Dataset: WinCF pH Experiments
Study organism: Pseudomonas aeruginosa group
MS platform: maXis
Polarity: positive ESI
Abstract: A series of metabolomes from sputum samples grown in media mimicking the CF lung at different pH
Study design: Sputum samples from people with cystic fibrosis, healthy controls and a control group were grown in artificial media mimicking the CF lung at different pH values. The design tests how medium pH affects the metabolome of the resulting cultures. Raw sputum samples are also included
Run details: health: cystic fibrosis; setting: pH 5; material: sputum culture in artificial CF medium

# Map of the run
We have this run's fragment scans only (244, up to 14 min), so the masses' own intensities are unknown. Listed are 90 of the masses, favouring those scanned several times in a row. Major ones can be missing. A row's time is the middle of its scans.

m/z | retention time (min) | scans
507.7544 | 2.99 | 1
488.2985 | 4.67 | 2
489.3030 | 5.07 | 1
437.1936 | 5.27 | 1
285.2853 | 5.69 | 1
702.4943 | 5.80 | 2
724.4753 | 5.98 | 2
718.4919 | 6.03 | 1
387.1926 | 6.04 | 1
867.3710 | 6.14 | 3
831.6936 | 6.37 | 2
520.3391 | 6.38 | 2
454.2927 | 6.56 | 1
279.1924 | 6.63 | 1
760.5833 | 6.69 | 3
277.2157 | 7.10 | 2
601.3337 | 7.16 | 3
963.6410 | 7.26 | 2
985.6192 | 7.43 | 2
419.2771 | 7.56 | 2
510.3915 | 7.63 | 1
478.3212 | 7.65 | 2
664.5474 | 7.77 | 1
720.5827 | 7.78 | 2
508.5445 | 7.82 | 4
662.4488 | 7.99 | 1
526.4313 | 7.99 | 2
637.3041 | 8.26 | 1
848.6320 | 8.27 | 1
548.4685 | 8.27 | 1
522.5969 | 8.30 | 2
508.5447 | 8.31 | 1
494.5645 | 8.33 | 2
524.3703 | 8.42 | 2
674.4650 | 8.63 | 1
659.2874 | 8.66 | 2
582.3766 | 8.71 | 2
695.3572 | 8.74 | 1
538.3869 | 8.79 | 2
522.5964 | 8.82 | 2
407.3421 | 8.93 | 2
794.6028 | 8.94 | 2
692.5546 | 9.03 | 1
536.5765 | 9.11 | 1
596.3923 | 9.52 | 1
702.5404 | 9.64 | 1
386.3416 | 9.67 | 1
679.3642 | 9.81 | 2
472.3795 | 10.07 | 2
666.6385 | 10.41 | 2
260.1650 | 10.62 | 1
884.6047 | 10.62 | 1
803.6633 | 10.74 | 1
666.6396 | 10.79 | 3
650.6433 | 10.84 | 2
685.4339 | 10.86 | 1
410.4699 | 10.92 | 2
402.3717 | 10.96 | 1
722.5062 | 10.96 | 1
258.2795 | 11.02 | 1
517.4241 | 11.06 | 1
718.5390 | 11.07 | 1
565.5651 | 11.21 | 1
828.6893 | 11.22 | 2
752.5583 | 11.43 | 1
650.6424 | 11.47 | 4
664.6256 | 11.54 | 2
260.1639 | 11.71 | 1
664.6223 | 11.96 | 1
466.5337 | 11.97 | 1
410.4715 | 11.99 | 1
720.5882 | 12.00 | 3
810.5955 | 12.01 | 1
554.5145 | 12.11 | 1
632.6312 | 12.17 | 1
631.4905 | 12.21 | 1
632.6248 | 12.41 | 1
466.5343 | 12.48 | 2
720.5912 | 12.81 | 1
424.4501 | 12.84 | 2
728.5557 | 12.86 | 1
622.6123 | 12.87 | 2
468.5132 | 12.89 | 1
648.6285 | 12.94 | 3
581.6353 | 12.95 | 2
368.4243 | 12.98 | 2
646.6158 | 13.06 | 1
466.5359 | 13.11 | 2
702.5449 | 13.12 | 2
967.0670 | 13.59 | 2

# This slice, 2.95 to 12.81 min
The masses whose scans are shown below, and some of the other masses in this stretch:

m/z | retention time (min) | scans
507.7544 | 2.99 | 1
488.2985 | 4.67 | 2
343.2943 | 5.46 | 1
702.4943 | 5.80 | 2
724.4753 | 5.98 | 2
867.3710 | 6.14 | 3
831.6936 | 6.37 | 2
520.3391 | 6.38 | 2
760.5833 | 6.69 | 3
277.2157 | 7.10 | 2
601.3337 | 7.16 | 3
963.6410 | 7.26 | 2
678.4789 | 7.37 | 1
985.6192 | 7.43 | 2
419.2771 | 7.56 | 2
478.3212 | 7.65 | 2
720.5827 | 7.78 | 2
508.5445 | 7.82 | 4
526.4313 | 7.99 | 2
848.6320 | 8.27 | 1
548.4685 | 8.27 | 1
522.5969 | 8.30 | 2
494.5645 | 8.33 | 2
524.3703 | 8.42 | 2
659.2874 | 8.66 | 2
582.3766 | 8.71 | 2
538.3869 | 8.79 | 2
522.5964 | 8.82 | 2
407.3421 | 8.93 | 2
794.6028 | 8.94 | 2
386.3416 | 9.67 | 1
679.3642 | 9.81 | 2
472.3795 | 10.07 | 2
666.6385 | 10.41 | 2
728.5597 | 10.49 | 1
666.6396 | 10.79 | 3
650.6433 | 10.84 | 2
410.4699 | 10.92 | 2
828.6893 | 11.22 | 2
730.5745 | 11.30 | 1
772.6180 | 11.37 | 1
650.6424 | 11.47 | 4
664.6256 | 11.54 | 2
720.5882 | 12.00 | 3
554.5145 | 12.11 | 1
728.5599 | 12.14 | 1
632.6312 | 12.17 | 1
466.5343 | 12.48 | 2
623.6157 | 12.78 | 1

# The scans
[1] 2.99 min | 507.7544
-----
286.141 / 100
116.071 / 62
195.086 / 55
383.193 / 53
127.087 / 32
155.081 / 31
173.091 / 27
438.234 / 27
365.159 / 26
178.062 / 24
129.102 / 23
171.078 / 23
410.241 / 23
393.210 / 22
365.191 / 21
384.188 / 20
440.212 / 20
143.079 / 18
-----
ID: Fragments with one fitting formula: 127.087 C6H11N2O+, 116.071 C5H10NO2+. Formula: undetermined. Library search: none.

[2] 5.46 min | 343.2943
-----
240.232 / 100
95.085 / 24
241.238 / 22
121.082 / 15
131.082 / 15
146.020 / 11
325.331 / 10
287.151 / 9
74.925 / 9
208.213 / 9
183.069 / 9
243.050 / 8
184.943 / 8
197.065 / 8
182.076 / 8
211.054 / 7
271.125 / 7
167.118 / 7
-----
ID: Ion formula probably C19H39N2O3+. Estimated probability 0.88. Likely class: Carboxylic acids and derivatives.
Peaks:
  240.232: C15H30NO+
  167.118: C9H15N2O+
  131.082: C5H11N2O2+
  95.085: C7H11+

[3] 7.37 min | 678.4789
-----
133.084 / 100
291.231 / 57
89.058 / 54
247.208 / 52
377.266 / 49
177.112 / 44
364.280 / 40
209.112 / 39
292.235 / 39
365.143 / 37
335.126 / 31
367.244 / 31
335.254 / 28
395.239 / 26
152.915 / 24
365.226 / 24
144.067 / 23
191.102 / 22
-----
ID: Ion formula probably C35H68NO11+. This scan alone may not settle the call.

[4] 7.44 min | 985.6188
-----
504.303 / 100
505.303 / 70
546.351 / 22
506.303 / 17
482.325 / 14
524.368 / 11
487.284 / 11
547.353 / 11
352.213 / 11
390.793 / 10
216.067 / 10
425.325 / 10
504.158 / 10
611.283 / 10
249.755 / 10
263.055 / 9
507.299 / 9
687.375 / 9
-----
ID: Ion formula probably C46H96N2NaO14P2+. This scan alone may not settle the call. Estimated probability 0.77.

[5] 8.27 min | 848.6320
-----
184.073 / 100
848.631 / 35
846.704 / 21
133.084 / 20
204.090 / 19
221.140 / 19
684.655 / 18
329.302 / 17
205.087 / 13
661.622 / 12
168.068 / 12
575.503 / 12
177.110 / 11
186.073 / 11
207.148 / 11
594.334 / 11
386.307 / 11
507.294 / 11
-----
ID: Formula: undetermined. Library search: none.

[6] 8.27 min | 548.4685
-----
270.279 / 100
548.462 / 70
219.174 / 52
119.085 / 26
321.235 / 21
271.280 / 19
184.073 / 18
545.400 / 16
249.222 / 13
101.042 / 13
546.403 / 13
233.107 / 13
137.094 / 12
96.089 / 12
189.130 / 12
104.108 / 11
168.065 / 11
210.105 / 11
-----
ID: Fragments with one fitting formula: 119.085 C9H11+, 104.108 C5H14NO+. Formula: undetermined. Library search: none.

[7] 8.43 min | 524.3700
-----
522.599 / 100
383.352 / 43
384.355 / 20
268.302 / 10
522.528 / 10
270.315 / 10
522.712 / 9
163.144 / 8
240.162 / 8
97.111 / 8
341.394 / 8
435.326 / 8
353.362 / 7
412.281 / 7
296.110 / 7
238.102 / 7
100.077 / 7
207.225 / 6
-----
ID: [M+H]+ of LPE 21:0, C26H54NO7P (rule-based lipid annotation).
Peaks:
  412.281: C19H43NO6P+
  383.352: C24H47O3+
  270.315: C18H40N+

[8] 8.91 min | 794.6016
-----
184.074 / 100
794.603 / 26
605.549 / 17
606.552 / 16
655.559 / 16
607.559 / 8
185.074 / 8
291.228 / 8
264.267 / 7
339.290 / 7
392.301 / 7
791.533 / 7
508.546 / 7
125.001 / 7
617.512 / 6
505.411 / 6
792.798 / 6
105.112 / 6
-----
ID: Lipid: PC O-38:5 (C46H84NO7P, [M+H]+).
Peaks:
  794.603: C46H85NO7P+ precursor
  605.549: C39H73O4+
  508.546: C34H70NO+
  339.290: C21H39O3+
  264.267: C18H34N+

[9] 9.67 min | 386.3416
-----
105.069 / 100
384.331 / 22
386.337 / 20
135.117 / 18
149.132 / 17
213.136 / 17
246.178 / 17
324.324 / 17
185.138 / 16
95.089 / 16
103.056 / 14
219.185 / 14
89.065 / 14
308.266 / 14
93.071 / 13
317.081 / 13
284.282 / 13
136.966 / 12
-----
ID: Ion formula probably C26H44NO+. Some main peaks are unassigned, so the spectrum may be mixed.

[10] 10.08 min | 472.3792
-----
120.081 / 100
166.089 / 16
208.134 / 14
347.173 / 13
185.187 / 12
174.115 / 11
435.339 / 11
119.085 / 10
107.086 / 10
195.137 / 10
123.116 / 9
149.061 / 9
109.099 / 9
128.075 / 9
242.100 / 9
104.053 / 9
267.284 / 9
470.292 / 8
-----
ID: The ion is C30H50NO3+. Estimated probability 0.93.
Peaks:
  208.134: C12H18NO2+
  195.137: C12H19O2+
  149.061: C9H9O2+
  123.116: C9H15+
  120.081: C8H10N+
  119.085: C9H11+
  107.086: C8H11+

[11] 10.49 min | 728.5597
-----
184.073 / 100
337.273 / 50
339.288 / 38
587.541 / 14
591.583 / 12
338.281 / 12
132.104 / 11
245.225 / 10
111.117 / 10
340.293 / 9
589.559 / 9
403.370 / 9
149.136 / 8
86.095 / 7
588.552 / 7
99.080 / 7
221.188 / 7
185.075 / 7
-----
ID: Ion formula probably C41H79NO7P+. Estimated probability 0.74. Likely class: Glycerophospholipids.
Peaks:
  587.541: C39H71O3+
  339.288: C21H39O3+
  338.281: C17H41NO3P+
  337.273: C21H37O3+
  245.225: C18H29+
  111.117: C8H15+
  99.080: C6H11O+
  86.095: C5H12N+

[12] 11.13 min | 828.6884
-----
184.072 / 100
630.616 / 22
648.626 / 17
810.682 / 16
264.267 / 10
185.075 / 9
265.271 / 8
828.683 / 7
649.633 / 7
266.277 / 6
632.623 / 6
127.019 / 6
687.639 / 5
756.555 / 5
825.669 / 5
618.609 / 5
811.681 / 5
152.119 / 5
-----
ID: [M+H]+ of PC O-40:2, C48H94NO7P (rule-based lipid annotation).
Peaks:
  828.683: C48H95NO7P+ precursor
  687.639: C42H88O4P+
  648.626: C42H82NO3+
  630.616: C42H80NO2+
  264.267: C18H34N+

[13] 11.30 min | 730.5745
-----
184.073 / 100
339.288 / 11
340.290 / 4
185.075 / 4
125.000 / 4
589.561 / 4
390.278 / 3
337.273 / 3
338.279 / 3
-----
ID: The ion is C41H81NO7P+. Estimated probability 0.91.
Peaks:
  339.288: C21H39O3+
  125.000: C2H6O4P+

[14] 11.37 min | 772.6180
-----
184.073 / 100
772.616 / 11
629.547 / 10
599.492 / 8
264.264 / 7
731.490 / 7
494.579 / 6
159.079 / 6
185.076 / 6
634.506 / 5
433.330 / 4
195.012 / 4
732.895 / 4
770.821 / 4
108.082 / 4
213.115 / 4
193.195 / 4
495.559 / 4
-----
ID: Likely the lipid PC O-36:2 (C44H86NO7P, [M+H]+). Estimated probability 0.74.
Peaks:
  772.616: C44H87NO7P+ precursor
  629.547: C41H73O4+
  193.195: C14H25+

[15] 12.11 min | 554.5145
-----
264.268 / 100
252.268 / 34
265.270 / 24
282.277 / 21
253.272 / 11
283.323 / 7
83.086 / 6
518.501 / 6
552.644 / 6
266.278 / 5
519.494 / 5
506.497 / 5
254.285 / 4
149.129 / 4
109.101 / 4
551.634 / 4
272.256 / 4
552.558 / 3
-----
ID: Likely formula C34H67NO4 ([M+H]+, ion C34H68NO4+). Estimated probability 0.95.
Peaks:
  282.277: C18H36NO+
  264.268: C18H34N+
  254.285: C17H36N+
  252.268: C17H34N+
  109.101: C8H13+
  83.086: C6H11+

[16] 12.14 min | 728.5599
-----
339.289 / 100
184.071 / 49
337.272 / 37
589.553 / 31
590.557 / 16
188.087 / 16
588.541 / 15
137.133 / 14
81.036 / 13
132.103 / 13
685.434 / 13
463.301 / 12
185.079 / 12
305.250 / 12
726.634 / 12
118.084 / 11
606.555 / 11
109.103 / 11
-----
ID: Ion formula probably C41H79NO7P+. This scan alone may not settle the call. Estimated probability 0.78.
Peaks:
  589.553: C39H73O3+
  339.289: C21H39O3+
  337.272: C21H37O3+
  137.133: C10H17+

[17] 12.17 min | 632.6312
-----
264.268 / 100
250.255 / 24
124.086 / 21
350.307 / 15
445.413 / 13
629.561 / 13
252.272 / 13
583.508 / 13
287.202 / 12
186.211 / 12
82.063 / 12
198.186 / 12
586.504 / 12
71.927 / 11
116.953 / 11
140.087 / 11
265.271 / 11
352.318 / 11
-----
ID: Fragments are those of a ceramide. Mass fits Cer 18:1;O2/24:0, C42H83NO3, as [M+H-H2O]+.
Peaks:
  352.318: C22H42NO2+
  350.307: C22H40NO2+
  264.268: C18H34N+

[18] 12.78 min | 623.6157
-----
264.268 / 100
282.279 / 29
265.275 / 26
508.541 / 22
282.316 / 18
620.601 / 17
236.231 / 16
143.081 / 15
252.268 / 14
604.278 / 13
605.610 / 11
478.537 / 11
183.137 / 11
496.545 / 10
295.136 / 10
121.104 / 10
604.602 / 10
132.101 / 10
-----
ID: A weak lead: Cer 40:1;O2, C40H79NO3, [M+H]+. What was isolated is the M+1 isotope of that ion. Estimated probability 0.54.

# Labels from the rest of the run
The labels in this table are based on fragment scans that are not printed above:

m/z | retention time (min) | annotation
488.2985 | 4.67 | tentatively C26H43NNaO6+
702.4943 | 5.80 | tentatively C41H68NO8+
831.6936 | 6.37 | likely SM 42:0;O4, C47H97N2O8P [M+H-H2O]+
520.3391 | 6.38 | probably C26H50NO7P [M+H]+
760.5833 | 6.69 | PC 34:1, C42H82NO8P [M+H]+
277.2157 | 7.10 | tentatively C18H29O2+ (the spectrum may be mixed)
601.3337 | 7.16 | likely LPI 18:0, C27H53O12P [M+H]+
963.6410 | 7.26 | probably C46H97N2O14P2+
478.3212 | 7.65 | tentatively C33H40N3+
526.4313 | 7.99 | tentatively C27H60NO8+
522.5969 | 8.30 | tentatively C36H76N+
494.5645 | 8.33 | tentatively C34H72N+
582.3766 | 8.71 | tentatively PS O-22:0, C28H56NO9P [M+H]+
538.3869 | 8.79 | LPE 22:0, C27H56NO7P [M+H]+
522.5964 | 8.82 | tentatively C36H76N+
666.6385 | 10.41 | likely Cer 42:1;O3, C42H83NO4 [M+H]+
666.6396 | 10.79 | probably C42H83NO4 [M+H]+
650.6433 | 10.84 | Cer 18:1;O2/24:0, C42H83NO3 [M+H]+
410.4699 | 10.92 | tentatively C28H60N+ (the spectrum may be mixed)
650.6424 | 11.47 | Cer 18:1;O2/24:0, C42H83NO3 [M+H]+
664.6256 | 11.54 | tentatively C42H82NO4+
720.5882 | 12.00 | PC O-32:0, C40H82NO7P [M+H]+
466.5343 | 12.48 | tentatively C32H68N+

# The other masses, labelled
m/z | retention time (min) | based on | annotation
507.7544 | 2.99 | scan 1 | unassigned
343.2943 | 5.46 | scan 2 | tentatively C19H39N2O3+
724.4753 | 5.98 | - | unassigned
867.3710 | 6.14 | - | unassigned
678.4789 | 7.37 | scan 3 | tentatively C35H68NO11+
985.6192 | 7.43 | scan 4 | tentatively C46H96N2NaO14P2+
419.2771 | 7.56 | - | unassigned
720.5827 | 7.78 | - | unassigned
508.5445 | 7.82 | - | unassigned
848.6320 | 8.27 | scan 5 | unassigned
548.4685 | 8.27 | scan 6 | unassigned
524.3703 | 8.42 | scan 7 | LPE 21:0, C26H54NO7P [M+H]+
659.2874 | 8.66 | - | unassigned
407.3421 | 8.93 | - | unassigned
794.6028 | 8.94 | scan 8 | PC O-38:5, C46H84NO7P [M+H]+
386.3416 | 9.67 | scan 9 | tentatively C26H44NO+ (the spectrum may be mixed)
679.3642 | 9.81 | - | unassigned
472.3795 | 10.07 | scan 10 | C30H50NO3+
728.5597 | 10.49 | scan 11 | tentatively C41H79NO7P+
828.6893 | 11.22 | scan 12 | PC O-40:2, C48H94NO7P [M+H]+
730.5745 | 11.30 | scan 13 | C41H81NO7P+
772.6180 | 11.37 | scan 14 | likely PC O-36:2, C44H86NO7P [M+H]+
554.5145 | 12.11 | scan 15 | probably C34H67NO4 [M+H]+
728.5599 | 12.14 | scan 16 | tentatively C41H79NO7P+
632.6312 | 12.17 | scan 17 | Cer 18:1;O2/24:0, C42H83NO3 [M+H-H2O]+
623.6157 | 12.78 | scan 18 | perhaps an isotope peak of C40H80NO3+